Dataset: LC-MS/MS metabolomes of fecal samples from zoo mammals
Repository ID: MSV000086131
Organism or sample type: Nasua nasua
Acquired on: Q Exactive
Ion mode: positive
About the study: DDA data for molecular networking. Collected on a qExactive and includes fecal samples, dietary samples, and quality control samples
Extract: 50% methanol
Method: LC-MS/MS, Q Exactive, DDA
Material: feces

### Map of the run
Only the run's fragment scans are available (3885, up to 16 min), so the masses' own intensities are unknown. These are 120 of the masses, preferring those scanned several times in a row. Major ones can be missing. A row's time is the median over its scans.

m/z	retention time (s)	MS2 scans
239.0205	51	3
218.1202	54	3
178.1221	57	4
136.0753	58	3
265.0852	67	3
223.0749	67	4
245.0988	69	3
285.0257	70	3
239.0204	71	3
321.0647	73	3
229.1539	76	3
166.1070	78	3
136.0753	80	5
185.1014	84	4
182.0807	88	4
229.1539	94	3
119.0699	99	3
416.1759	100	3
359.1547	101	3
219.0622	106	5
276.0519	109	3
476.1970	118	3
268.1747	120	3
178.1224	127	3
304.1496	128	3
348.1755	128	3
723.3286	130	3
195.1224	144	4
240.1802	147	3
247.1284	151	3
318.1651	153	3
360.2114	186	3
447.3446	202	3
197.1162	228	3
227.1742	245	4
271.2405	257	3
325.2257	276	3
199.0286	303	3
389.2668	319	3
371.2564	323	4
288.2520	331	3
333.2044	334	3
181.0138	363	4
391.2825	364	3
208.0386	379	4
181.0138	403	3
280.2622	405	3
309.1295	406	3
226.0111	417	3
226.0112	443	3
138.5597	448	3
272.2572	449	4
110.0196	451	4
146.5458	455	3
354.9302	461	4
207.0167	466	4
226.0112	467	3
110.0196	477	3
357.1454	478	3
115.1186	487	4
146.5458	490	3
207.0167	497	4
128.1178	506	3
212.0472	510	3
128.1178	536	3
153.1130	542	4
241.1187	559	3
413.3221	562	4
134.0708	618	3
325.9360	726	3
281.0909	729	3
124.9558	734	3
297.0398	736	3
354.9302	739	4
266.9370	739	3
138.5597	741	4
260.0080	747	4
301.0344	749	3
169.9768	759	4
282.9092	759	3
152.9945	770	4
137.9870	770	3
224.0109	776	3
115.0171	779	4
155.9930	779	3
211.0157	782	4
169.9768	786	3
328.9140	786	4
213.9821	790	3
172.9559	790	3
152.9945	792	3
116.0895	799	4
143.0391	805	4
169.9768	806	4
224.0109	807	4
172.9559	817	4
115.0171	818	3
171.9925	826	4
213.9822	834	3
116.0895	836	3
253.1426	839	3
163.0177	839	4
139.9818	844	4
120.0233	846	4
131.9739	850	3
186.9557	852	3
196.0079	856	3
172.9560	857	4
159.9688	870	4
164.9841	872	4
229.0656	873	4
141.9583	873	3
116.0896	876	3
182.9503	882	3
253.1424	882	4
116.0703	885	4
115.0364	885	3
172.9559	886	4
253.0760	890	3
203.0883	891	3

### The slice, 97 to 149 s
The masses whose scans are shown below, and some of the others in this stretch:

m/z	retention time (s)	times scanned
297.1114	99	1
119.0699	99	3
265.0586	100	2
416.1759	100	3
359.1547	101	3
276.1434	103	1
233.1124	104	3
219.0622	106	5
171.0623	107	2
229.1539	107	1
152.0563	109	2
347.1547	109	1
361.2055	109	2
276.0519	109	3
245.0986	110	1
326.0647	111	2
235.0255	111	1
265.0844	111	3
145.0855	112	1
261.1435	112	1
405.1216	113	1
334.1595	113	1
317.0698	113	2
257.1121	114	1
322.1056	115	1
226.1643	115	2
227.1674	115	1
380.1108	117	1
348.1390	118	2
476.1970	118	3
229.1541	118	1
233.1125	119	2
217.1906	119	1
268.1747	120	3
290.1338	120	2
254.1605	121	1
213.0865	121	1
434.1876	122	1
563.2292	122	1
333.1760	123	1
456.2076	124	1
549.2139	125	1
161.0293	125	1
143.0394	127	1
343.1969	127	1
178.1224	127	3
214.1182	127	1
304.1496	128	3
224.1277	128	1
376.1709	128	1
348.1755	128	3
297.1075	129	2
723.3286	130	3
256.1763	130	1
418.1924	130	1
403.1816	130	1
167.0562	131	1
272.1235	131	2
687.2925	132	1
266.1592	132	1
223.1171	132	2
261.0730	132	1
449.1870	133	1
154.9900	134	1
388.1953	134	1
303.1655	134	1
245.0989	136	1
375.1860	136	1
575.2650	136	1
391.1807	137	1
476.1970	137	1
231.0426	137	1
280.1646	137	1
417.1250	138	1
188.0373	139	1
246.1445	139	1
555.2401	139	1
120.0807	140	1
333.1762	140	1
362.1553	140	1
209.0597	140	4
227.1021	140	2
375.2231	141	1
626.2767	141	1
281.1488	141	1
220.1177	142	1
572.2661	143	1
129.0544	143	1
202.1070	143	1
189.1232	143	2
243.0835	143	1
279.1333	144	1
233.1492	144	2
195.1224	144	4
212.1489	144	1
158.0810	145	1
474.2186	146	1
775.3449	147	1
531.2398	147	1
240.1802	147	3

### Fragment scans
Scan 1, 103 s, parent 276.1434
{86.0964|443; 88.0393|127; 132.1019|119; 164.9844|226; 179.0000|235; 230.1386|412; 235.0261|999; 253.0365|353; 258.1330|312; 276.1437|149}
Ion formula C12H22NO6+; adduct and structure open. A better scan would help confirm this. Much of the strong signal is not assigned to this ion.

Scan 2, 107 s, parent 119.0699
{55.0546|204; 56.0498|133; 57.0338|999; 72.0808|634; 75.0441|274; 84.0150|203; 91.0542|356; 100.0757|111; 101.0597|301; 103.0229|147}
Likely formula C5H10O3 ([M+H]+, ion C5H11O3+).

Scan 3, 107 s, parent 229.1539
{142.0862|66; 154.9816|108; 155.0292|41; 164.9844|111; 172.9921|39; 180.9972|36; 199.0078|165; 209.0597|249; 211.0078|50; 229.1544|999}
Ion formula C11H21N2O3+; adduct and structure open. A better scan would help confirm this.

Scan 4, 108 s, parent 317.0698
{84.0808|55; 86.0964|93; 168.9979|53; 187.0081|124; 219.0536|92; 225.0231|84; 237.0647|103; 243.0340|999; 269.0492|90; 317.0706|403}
By mass alone: 86.0964 C5H12N+, 84.0808 C5H10N+. Tentative formulas, best first: C14H13N4O3S+ 0.11. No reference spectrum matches.

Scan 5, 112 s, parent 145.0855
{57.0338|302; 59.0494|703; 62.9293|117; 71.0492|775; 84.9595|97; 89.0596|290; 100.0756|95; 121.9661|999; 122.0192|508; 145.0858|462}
Best ion formula, uncertain: C7H13O3+. (p = 0.80).
Peaks: 145.0858 = C7H13O3+ (precursor); 89.0596 = C4H9O2+ (C3H4O lost); 71.0492 = C4H7O+ (C3H6O2 lost); 59.0494 = C3H7O+ (C4H6O2 lost); 57.0338 = C3H5O+ (C4H8O2 lost)

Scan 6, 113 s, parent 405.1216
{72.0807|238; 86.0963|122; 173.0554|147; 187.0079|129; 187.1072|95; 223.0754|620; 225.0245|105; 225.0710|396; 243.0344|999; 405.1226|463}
By mass alone: 173.0554 C6H9N2O4+, 86.0963 C5H12N+, 72.0807 C4H10N+. No formula scored well. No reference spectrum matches.

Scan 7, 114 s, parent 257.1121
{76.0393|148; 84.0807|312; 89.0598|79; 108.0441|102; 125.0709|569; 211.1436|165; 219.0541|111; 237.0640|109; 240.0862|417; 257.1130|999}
Ion formula C11H17N2O5+; adduct and structure open. A better scan would help confirm this. (p = 0.91).
Ranked candidates for C11H16N2O5 [M+H]+: 42% 1-(beta-Ribofuranosyl)-1,4-dihydronicotinamide, NC(=O)C1=CN(C2OC(CO)C(O)C2O)C=CC1; 5% O=C(O)C1CCCN1C(=O)C1CCCN1C(=O)O; 53% something else
Peaks: 257.1130 = C11H17N2O5+ (precursor); 240.0862 = C11H14NO5+ (NH3 lost); 125.0709 = C6H9N2O+; 108.0441 = C6H6NO+; 89.0598 = C4H9O2+; 84.0807 = C5H10N+; 76.0393 = C2H6NO2+

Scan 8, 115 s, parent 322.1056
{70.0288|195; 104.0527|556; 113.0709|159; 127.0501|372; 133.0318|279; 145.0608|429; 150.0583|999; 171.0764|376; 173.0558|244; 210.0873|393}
Tentatively Asp-Gly-Met, CSCCC(NC(=O)CNC(=O)C(N)CC(=O)O)C(=O)O or a related isomer (C11H19N3O6S, [M+H]+). (p = 0.50).
Ranked candidates for C11H19N3O6S [M+H]+: 11% Asp-Gly-Met, CSCCC(NC(=O)CNC(=O)C(N)CC(=O)O)C(=O)O; 89% something else
Peaks: 210.0873 = C9H12N3O3+; 173.0558 = C6H9N2O4+; 171.0764 = C7H11N2O3+; 150.0583 = C5H12NO2S+; 145.0608 = C5H9N2O3+; 133.0318 = C5H9O2S+; 127.0501 = C5H7N2O2+; 113.0709 = C5H9N2O+; 104.0527 = C4H10NS+; 70.0288 = C3H4NO+

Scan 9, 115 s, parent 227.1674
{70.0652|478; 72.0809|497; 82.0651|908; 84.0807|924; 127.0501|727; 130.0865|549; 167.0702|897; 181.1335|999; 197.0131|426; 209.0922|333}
No formula scored well. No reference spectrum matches.

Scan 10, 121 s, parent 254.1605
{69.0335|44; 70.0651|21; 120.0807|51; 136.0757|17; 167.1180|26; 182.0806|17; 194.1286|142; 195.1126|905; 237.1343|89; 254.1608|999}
Tentatively Verpacamide A, NC(N)=NCCCC1NC(=O)C2CCCN2C1=O or a related isomer (C11H19N5O2, [M+H]+). (p = 0.59). Class: Carboxylic acids and derivatives.
Peaks: 254.1608 = C11H20N5O2+ (precursor); 237.1343 = C11H17N4O2+ (NH3 lost); 195.1126 = C10H15N2O2+ (CH5N3 lost); 194.1286 = C10H16N3O+ (CH4N2O lost); 120.0807 = C8H10N+; 69.0335 = C4H5O+

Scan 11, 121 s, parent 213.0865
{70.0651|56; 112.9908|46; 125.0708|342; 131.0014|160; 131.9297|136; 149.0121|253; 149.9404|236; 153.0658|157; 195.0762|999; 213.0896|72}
Tentatively O=C(O)CC1NC(=O)C2CCCN2C1=O or a related isomer (C9H12N2O4, [M+H]+). (p = 0.53).
Peaks: 195.0762 = C9H11N2O3+ (H2O lost); 153.0658 = C7H9N2O2+ (C2H4O2 lost); 125.0708 = C6H9N2O+ (C3H4O3 lost); 70.0651 = C4H8N+

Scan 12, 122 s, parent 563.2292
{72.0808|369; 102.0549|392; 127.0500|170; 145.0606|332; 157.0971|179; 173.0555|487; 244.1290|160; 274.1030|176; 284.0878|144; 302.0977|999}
By mass alone: 173.0555 C6H9N2O4+, 157.0971 C7H13N2O2+, 145.0606 C5H9N2O3+, 127.0500 C5H7N2O2+, 102.0549 C4H8NO2+, 72.0808 C4H10N+. No formula scored well. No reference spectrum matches.

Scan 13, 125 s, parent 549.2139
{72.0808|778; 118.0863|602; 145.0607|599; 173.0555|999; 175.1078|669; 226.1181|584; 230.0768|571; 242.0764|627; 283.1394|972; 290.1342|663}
By mass alone: 173.0555 C6H9N2O4+, 145.0607 C5H9N2O3+, 118.0863 C5H12NO2+, 72.0808 C4H10N+. No formula scored well. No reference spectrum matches.

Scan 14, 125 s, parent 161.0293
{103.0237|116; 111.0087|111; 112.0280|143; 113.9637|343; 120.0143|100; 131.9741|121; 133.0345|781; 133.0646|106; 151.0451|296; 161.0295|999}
Precursor loses CO to 133.0345. No formula scored well. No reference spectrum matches.

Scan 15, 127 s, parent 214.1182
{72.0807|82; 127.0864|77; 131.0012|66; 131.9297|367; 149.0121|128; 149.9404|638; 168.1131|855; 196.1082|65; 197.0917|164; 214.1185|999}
Precursor loses NH3 to 197.0917, CH2O2 to 168.1131. By mass alone: 168.1131 C8H14N3O+, 127.0864 C6H11N2O+, 72.0807 C4H10N+. No formula scored well. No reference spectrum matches.

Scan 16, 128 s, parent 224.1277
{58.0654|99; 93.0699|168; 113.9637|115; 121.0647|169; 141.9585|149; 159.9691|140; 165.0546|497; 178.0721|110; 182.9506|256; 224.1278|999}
Best ion formula, uncertain: C12H18NO3+. A better scan would help confirm this.

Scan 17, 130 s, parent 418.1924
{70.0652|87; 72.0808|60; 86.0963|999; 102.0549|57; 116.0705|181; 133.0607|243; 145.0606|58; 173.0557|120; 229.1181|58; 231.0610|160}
By mass alone: 173.0557 C6H9N2O4+, 145.0606 C5H9N2O3+, 116.0705 C5H10NO2+, 102.0549 C4H8NO2+, 86.0963 C5H12N+, 72.0808 C4H10N+, 70.0652 C4H8N+. Tentative formulas, best first: C19H29N3NaO6+ 0.11. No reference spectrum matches.

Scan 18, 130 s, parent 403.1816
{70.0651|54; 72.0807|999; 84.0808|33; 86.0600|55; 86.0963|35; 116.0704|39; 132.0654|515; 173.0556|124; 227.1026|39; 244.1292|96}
By mass alone: 173.0556 C6H9N2O4+, 132.0654 C5H10NO3+, 86.0600 C4H8NO+, 72.0807 C4H10N+, 70.0651 C4H8N+. No formula scored well. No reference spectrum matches.

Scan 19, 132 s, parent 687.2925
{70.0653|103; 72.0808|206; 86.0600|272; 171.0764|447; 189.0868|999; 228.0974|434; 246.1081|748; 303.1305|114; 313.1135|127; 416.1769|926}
Best ion formula, uncertain: C27H43N8O13+. (p = 0.69).
Peaks: 246.1081 = C9H16N3O5+; 228.0974 = C9H14N3O4+; 189.0868 = C7H13N2O4+; 171.0764 = C7H11N2O3+; 86.0600 = C4H8NO+; 72.0808 = C4H10N+; 70.0653 = C4H8N+

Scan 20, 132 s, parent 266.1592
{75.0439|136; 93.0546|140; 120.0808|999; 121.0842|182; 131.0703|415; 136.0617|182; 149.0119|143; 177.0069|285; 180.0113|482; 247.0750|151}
By mass alone: 136.0617 C5H6N5+, 131.0703 C6H11O3+, 120.0808 C8H10N+, 93.0546 C3H9O3+, 75.0439 C3H7O2+. No formula scored well. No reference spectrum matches.

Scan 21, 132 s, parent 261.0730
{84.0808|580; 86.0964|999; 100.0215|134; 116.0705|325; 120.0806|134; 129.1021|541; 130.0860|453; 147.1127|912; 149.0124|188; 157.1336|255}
By mass alone: 130.0860 C6H12NO2+, 129.1021 C6H13N2O+, 116.0705 C5H10NO2+, 86.0964 C5H12N+, 84.0808 C5H10N+. No formula scored well. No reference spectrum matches.

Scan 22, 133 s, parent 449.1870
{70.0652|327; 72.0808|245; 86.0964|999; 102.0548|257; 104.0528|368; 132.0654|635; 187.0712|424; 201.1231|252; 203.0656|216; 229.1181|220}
Best ion formula, uncertain: C17H29N4O10+. A better scan would help confirm this. (p = 0.52).
Peaks: 229.1181 = C10H17N2O4+; 203.0656 = C7H11N2O5+; 201.1231 = C9H17N2O3+; 187.0712 = C7H11N2O4+; 132.0654 = C5H10NO3+; 102.0548 = C4H8NO2+; 86.0964 = C5H12N+; 72.0808 = C4H10N+; 70.0652 = C4H8N+

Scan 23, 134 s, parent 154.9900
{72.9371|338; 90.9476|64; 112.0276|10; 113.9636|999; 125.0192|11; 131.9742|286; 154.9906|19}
Reads as inorganic or metal-containing ion. (p = 0.80)

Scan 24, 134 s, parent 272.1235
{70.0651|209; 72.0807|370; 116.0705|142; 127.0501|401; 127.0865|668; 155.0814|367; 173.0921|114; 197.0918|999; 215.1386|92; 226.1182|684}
Likely formula C11H17N3O5 ([M+H]+, ion C11H18N3O5+). (p = 0.75).
Ranked candidates for C11H17N3O5 [M+H]+: 17% CC(C)C1N=C(O)C(CC(=O)NCC(=O)O)N=C1O (in silico); 83% something else
Peaks: 226.1182 = C10H16N3O3+ (CH2O2 lost); 197.0918 = C9H13N2O3+ (C2H5NO2 lost); 173.0921 = C7H13N2O3+ (C4H5NO2 lost); 155.0814 = C7H11N2O2+; 127.0865 = C6H11N2O+; 127.0501 = C5H7N2O2+; 116.0705 = C5H10NO2+; 72.0807 = C4H10N+; 70.0651 = C4H8N+

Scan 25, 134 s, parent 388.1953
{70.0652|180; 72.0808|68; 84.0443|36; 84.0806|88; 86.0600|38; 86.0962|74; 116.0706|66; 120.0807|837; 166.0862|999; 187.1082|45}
By mass alone: 120.0807 C8H10N+, 116.0706 C5H10NO2+, 86.0962 C5H12N+, 84.0806 C5H10N+, 72.0808 C4H10N+, 70.0652 C4H8N+. Tentative formulas, best first: C18H30NO8+ 0.81. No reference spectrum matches.

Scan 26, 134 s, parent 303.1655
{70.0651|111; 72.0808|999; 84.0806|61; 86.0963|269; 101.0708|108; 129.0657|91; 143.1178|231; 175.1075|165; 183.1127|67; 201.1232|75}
Likely formula C12H22N4O5 ([M+H]+, ion C12H23N4O5+). A better scan would help confirm this. (p = 0.88).
Peaks: 201.1232 = C9H17N2O3+; 183.1127 = C9H15N2O2+; 175.1075 = C7H15N2O3+; 143.1178 = C7H15N2O+; 129.0657 = C5H9N2O2+; 101.0708 = C4H9N2O+; 86.0963 = C5H12N+; 84.0806 = C5H10N+; 72.0808 = C4H10N+; 70.0651 = C4H8N+

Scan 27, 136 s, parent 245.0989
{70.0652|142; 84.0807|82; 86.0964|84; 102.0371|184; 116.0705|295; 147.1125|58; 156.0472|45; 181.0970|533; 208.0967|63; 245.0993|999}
By mass alone: 116.0705 C5H10NO2+, 86.0964 C5H12N+, 84.0807 C5H10N+. No formula scored well. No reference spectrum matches.

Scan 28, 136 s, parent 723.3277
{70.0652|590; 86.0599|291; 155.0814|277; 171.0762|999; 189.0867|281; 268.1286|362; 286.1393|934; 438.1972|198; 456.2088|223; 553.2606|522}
Likely formula C31H46N8O12 ([M+H]+, ion C31H47N8O12+). (p = 0.89). Class: Carboxylic acids and derivatives.
Ranked candidates for C31H46N8O12 [M+H]+: 16% O=C(O)CNC(=O)C1CC(O)CN1C(=O)C1CCCN1C(=O)CNC(=O)C1CC(O)CN1C(=O)C1CCCN1C(=O)CNC(=O)C1CC(O)CN1 (in silico); 84% something else
Peaks: 553.2606 = C24H37N6O9+; 286.1393 = C12H20N3O5+; 268.1286 = C12H18N3O4+; 189.0867 = C7H13N2O4+; 171.0762 = C7H11N2O3+; 155.0814 = C7H11N2O2+; 86.0599 = C4H8NO+; 70.0652 = C4H8N+

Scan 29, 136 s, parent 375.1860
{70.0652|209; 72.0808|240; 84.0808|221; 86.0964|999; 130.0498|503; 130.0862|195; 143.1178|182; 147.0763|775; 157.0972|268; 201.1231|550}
Tentatively Leu-Asp-Gln, CC(C)CC(N)C(=O)NC(CC(=O)O)C(=O)NC(CCC(N)=O)C(=O)O or a related isomer (C15H26N4O7, [M+H]+). (p = 0.50).
Peaks: 201.1231 = C9H17N2O3+; 157.0972 = C7H13N2O2+; 147.0763 = C5H11N2O3+; 143.1178 = C7H15N2O+; 130.0862 = C6H12NO2+; 130.0498 = C5H8NO3+; 86.0964 = C5H12N+; 84.0808 = C5H10N+; 72.0808 = C4H10N+; 70.0652 = C4H8N+

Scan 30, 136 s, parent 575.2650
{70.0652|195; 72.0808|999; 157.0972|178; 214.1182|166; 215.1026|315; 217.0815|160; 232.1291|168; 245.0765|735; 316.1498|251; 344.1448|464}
By mass alone: 157.0972 C7H13N2O2+, 72.0808 C4H10N+, 70.0652 C4H8N+. No formula scored well. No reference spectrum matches.

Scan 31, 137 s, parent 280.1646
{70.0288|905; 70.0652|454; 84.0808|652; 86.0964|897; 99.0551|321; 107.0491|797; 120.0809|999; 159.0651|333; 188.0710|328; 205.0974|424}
Best ion formula, uncertain: C14H22N3O3+. (p = 0.68).
Peaks: 205.0974 = C11H13N2O2+ (C3H9NO lost); 188.0710 = C11H10NO2+; 120.0809 = C8H10N+; 107.0491 = C7H7O+; 99.0551 = C4H7N2O+; 86.0964 = C5H12N+; 84.0808 = C5H10N+; 70.0652 = C4H8N+; 70.0288 = C3H4NO+

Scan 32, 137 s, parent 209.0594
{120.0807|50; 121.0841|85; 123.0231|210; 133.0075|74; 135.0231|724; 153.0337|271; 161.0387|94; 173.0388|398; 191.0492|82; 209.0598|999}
Likely calcium adduct ion: CaC8H13N2O2+. A better scan would help confirm this. (p = 0.81)

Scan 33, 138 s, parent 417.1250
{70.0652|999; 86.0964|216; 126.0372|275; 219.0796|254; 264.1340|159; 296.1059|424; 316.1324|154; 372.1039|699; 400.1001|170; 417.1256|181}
Likely formula C16H24N4O5S2 ([M+H]+, ion C16H25N4O5S2+). (p = 0.79).
Ranked candidates for C16H24N4O5S2 [M+H]+: 12% NC1CSSCC(C(=O)O)NC(=O)C2CCCN2C(=O)C2CCCN2C1=O (in silico); 88% something else
Peaks: 417.1256 = C16H25N4O5S2+ (precursor); 400.1001 = C16H22N3O5S2+ (NH3 lost); 372.1039 = C15H22N3O4S2+ (CH3NO lost); 316.1324 = C13H22N3O4S+; 296.1059 = C13H18N3O3S+; 264.1340 = C13H18N3O3+; 126.0372 = C6H8NS+; 86.0964 = C5H12N+; 70.0652 = C4H8N+

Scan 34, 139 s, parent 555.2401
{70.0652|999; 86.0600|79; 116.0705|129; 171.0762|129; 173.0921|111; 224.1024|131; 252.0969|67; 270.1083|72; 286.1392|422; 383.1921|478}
By mass alone: 173.0921 C7H13N2O3+, 171.0762 C7H11N2O3+, 116.0705 C5H10NO2+, 86.0600 C4H8NO+, 70.0652 C4H8N+. No formula scored well. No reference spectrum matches.

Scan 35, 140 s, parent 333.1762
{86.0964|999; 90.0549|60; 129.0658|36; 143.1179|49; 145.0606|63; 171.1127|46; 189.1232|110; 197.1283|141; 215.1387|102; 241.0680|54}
By mass alone: 145.0606 C5H9N2O3+, 90.0549 C3H8NO2+, 86.0964 C5H12N+. No formula scored well. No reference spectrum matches.

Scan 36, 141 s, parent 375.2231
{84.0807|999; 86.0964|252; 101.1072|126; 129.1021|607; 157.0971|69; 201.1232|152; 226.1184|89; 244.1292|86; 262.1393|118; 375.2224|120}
Likely formula C16H30N4O6 ([M+H]+, ion C16H31N4O6+). (p = 0.96).
Ranked candidates for C16H30N4O6 [M+H]+: 24% isoleucylaspartyllysine, CCC(C)C(N)C(=O)NC(CC(=O)O)C(=O)NC(CCCCN)C(=O)O; 7% leucylaspartyllysine, CC(C)CC(N)C(=O)NC(CC(=O)O)C(=O)NC(CCCCN)C(=O)O; 69% something else
Peaks: 375.2224 = C16H31N4O6+ (precursor); 262.1393 = C10H20N3O5+; 244.1292 = C10H18N3O4+; 226.1184 = C10H16N3O3+; 201.1232 = C9H17N2O3+; 157.0971 = C7H13N2O2+; 129.1021 = C6H13N2O+; 101.1072 = C5H13N2+; 86.0964 = C5H12N+; 84.0807 = C5H10N+

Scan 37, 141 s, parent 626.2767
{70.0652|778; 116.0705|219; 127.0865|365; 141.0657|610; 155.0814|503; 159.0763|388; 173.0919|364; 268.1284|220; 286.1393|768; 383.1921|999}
By mass alone: 173.0919 C7H13N2O3+, 159.0763 C6H11N2O3+, 155.0814 C7H11N2O2+, 141.0657 C6H9N2O2+, 127.0865 C6H11N2O+, 116.0705 C5H10NO2+, 70.0652 C4H8N+. No formula scored well. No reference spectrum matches.

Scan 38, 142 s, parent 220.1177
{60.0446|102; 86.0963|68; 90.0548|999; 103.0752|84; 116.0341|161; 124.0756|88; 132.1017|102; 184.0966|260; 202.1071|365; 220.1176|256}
Level 2: pantothenic acid | C9H17NO5 | [M+H]+ | CC(C)(CO)C(O)C(=O)NCCC(=O)O. (Organic oxygen compounds > Organooxygen compounds).
Peaks: 220.1176 = C9H18NO5+ (precursor); 202.1071 = C9H16NO4+ (H2O lost); 184.0966 = C9H14NO3+ (2 H2O lost); 124.0756 = C7H10NO+; 116.0341 = C4H6NO3+ from *C(=O)NCCC(=O)O; 103.0752 = C5H11O2+ from *C(O)C(C)(C)CO; 90.0548 = C3H8NO2+; 86.0963 = C5H12N+

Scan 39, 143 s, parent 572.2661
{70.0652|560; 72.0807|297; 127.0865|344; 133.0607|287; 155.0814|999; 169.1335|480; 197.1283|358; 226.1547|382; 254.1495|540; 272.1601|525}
By mass alone: 169.1335 C9H17N2O+, 155.0814 C7H11N2O2+, 127.0865 C6H11N2O+, 72.0807 C4H10N+, 70.0652 C4H8N+. No formula scored well. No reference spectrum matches.

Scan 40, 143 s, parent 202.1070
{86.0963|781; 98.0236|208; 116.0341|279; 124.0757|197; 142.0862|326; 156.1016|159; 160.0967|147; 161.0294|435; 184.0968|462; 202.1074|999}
Appears at about the same time as scan 38, and together they fit one molecule, C9H17NO5, as [M+H]+ there and [M+H-H2O]+ here. [M+H-H2O]+ of C9H17NO5; best candidate, uncertain: pantothenic acid, CC(C)(CO)C(O)C(=O)NCCC(=O)O. (p = 0.57).
Ranked candidates for C9H17NO5 [M+H-H2O]+: 57% pantothenic acid, CC(C)(CO)C(O)C(=O)NCCC(=O)O; 43% something else
Peaks: 202.1074 = C9H16NO4+ (precursor); 184.0968 = C9H14NO3+ (H2O lost); 160.0967 = C7H14NO3+ (C2H2O lost); 156.1016 = C8H14NO2+ (CH2O2 lost); 142.0862 = C7H12NO2+ (C2H4O2 lost); 124.0757 = C7H10NO+ (C2H6O3 lost); 116.0341 = C4H6NO3+ (C5H10O lost); 98.0236 = C4H4NO2+; 86.0963 = C5H12N+

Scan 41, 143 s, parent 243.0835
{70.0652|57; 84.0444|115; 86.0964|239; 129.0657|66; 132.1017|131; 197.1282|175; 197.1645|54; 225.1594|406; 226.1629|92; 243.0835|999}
By mass alone: 84.0444 C4H6NO+, 70.0652 C4H8N+. No formula scored well. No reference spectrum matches.

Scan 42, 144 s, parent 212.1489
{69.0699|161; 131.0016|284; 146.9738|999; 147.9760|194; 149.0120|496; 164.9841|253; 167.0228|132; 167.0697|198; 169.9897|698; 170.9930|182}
No formula scored well. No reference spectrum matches.

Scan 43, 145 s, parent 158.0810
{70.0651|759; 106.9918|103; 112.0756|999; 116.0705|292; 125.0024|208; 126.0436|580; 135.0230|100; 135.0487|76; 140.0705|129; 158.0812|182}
Likely formula C7H11NO3 ([M+H]+, ion C7H12NO3+). (p = 0.89).
Ranked candidates for C7H11NO3 [M+H]+: 44% N-acetylproline, CC(=O)N1CCCC1C(=O)O; 56% something else
Peaks: 158.0812 = C7H12NO3+ (precursor); 140.0705 = C7H10NO2+ (H2O lost); 116.0705 = C5H10NO2+ (C2H2O lost); 112.0756 = C6H10NO+ (CH2O2 lost); 70.0651 = C4H8N+ (C3H4O3 lost)

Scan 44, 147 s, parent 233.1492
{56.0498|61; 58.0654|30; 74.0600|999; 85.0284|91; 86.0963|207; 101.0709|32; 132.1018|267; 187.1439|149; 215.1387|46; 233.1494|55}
Likely formula C10H20N2O4 ([M+H]+, ion C10H21N2O4+). (p = 0.98).
Peaks: 233.1494 = C10H21N2O4+ (precursor); 215.1387 = C10H19N2O3+ (H2O lost); 187.1439 = C9H19N2O2+ (CH2O2 lost); 132.1018 = C6H14NO2+; 86.0963 = C5H12N+; 85.0284 = C4H5O2+; 74.0600 = C3H8NO+; 56.0498 = C3H6N+

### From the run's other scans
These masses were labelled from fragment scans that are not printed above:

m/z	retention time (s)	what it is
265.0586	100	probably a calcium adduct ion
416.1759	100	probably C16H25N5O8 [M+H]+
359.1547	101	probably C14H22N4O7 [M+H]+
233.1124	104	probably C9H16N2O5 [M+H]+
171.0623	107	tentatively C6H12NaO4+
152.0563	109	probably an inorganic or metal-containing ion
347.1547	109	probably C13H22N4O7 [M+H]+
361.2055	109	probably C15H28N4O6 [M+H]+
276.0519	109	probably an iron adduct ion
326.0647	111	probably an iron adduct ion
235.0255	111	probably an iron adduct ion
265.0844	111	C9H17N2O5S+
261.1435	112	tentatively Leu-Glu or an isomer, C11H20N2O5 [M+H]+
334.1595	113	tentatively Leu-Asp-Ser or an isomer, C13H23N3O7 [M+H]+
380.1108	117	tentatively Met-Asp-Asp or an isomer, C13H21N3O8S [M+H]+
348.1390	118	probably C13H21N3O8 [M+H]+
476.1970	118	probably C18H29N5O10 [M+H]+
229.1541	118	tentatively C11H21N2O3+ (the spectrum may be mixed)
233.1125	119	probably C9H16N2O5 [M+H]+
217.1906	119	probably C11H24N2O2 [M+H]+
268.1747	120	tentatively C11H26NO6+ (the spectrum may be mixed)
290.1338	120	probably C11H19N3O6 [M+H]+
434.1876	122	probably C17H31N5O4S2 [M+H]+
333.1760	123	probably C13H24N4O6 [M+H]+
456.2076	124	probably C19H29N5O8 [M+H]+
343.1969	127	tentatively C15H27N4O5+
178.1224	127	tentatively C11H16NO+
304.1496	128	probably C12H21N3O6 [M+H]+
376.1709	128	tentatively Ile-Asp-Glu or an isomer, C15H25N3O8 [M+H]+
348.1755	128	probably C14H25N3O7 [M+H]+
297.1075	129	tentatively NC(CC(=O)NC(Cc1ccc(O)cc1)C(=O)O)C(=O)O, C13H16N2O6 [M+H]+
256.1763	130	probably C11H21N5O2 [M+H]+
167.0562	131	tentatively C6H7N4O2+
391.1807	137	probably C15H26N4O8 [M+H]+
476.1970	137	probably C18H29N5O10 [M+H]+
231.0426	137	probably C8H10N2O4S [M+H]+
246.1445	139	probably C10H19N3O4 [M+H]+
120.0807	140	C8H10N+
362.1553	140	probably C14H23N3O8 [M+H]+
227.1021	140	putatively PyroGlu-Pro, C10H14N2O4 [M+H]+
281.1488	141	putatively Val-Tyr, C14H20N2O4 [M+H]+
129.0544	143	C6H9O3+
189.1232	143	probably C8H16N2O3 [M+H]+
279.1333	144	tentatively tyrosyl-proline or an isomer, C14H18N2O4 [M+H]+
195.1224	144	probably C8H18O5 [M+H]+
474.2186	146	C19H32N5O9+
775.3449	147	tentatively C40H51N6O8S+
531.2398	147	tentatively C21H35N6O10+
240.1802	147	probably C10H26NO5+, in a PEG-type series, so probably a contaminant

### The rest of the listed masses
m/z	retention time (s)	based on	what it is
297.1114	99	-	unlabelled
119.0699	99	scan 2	probably C5H10O3 [M+H]+
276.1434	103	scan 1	probably C12H22NO6+ (the spectrum may be mixed)
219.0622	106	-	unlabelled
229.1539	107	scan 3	probably C11H21N2O3+
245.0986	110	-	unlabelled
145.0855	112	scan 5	tentatively C7H13O3+
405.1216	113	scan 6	unlabelled
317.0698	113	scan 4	unlabelled
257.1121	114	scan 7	probably C11H17N2O5+
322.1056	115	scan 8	tentatively Asp-Gly-Met or an isomer, C11H19N3O6S [M+H]+
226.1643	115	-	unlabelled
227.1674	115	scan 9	unlabelled
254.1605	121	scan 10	tentatively Verpacamide A or an isomer, C11H19N5O2 [M+H]+
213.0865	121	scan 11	tentatively O=C(O)CC1NC(=O)C2CCCN2C1=O or an isomer, C9H12N2O4 [M+H]+
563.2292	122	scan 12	unlabelled
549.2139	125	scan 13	unlabelled
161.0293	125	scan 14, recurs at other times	unlabelled (perhaps background, or a peak's tail)
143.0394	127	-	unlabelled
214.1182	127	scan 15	unlabelled
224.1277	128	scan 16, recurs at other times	tentatively C12H18NO3+ (perhaps background, or a peak's tail)
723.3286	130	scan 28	probably C31H46N8O12 [M+H]+
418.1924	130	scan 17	unlabelled
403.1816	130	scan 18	unlabelled
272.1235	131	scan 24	probably C11H17N3O5 [M+H]+
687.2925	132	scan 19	tentatively C27H43N8O13+
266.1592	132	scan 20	unlabelled
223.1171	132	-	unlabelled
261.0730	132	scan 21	unlabelled
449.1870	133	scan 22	tentatively C17H29N4O10+
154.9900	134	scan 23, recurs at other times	probably an inorganic or metal-containing ion (perhaps background, or a peak's tail)
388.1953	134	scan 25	unlabelled
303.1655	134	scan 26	probably C12H22N4O5 [M+H]+
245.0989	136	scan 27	unlabelled
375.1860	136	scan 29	tentatively Leu-Asp-Gln or an isomer, C15H26N4O7 [M+H]+
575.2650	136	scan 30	unlabelled
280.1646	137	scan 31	tentatively C14H22N3O3+
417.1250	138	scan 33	probably C16H24N4O5S2 [M+H]+
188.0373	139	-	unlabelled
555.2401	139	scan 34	unlabelled
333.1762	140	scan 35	unlabelled
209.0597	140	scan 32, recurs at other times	probably a calcium adduct ion (perhaps background, or a peak's tail)
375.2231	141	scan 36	probably C16H30N4O6 [M+H]+
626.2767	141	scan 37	unlabelled
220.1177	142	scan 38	putatively pantothenic acid, C9H17NO5 [M+H]+
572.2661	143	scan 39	unlabelled
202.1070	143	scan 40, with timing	probably [M+H-H2O]+ of the molecule that gives 220.1177 (putatively pantothenic acid)
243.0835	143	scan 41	unlabelled
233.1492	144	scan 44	probably C10H20N2O4 [M+H]+
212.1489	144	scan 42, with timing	probably [M+NH4]+ of the molecule that gives 195.1224 (C8H18O5)
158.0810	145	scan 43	probably C7H11NO3 [M+H]+

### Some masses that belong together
- At 142 s, 2 masses probably come from one molecule, putatively pantothenic acid (C9H17NO5): 220.1177 [M+H]+ and 202.1070 [M+H-H2O]+.
- At 144 s, 2 masses probably come from one molecule, C8H18O5: 195.1224 [M+H]+ and 212.1489 [M+NH4]+.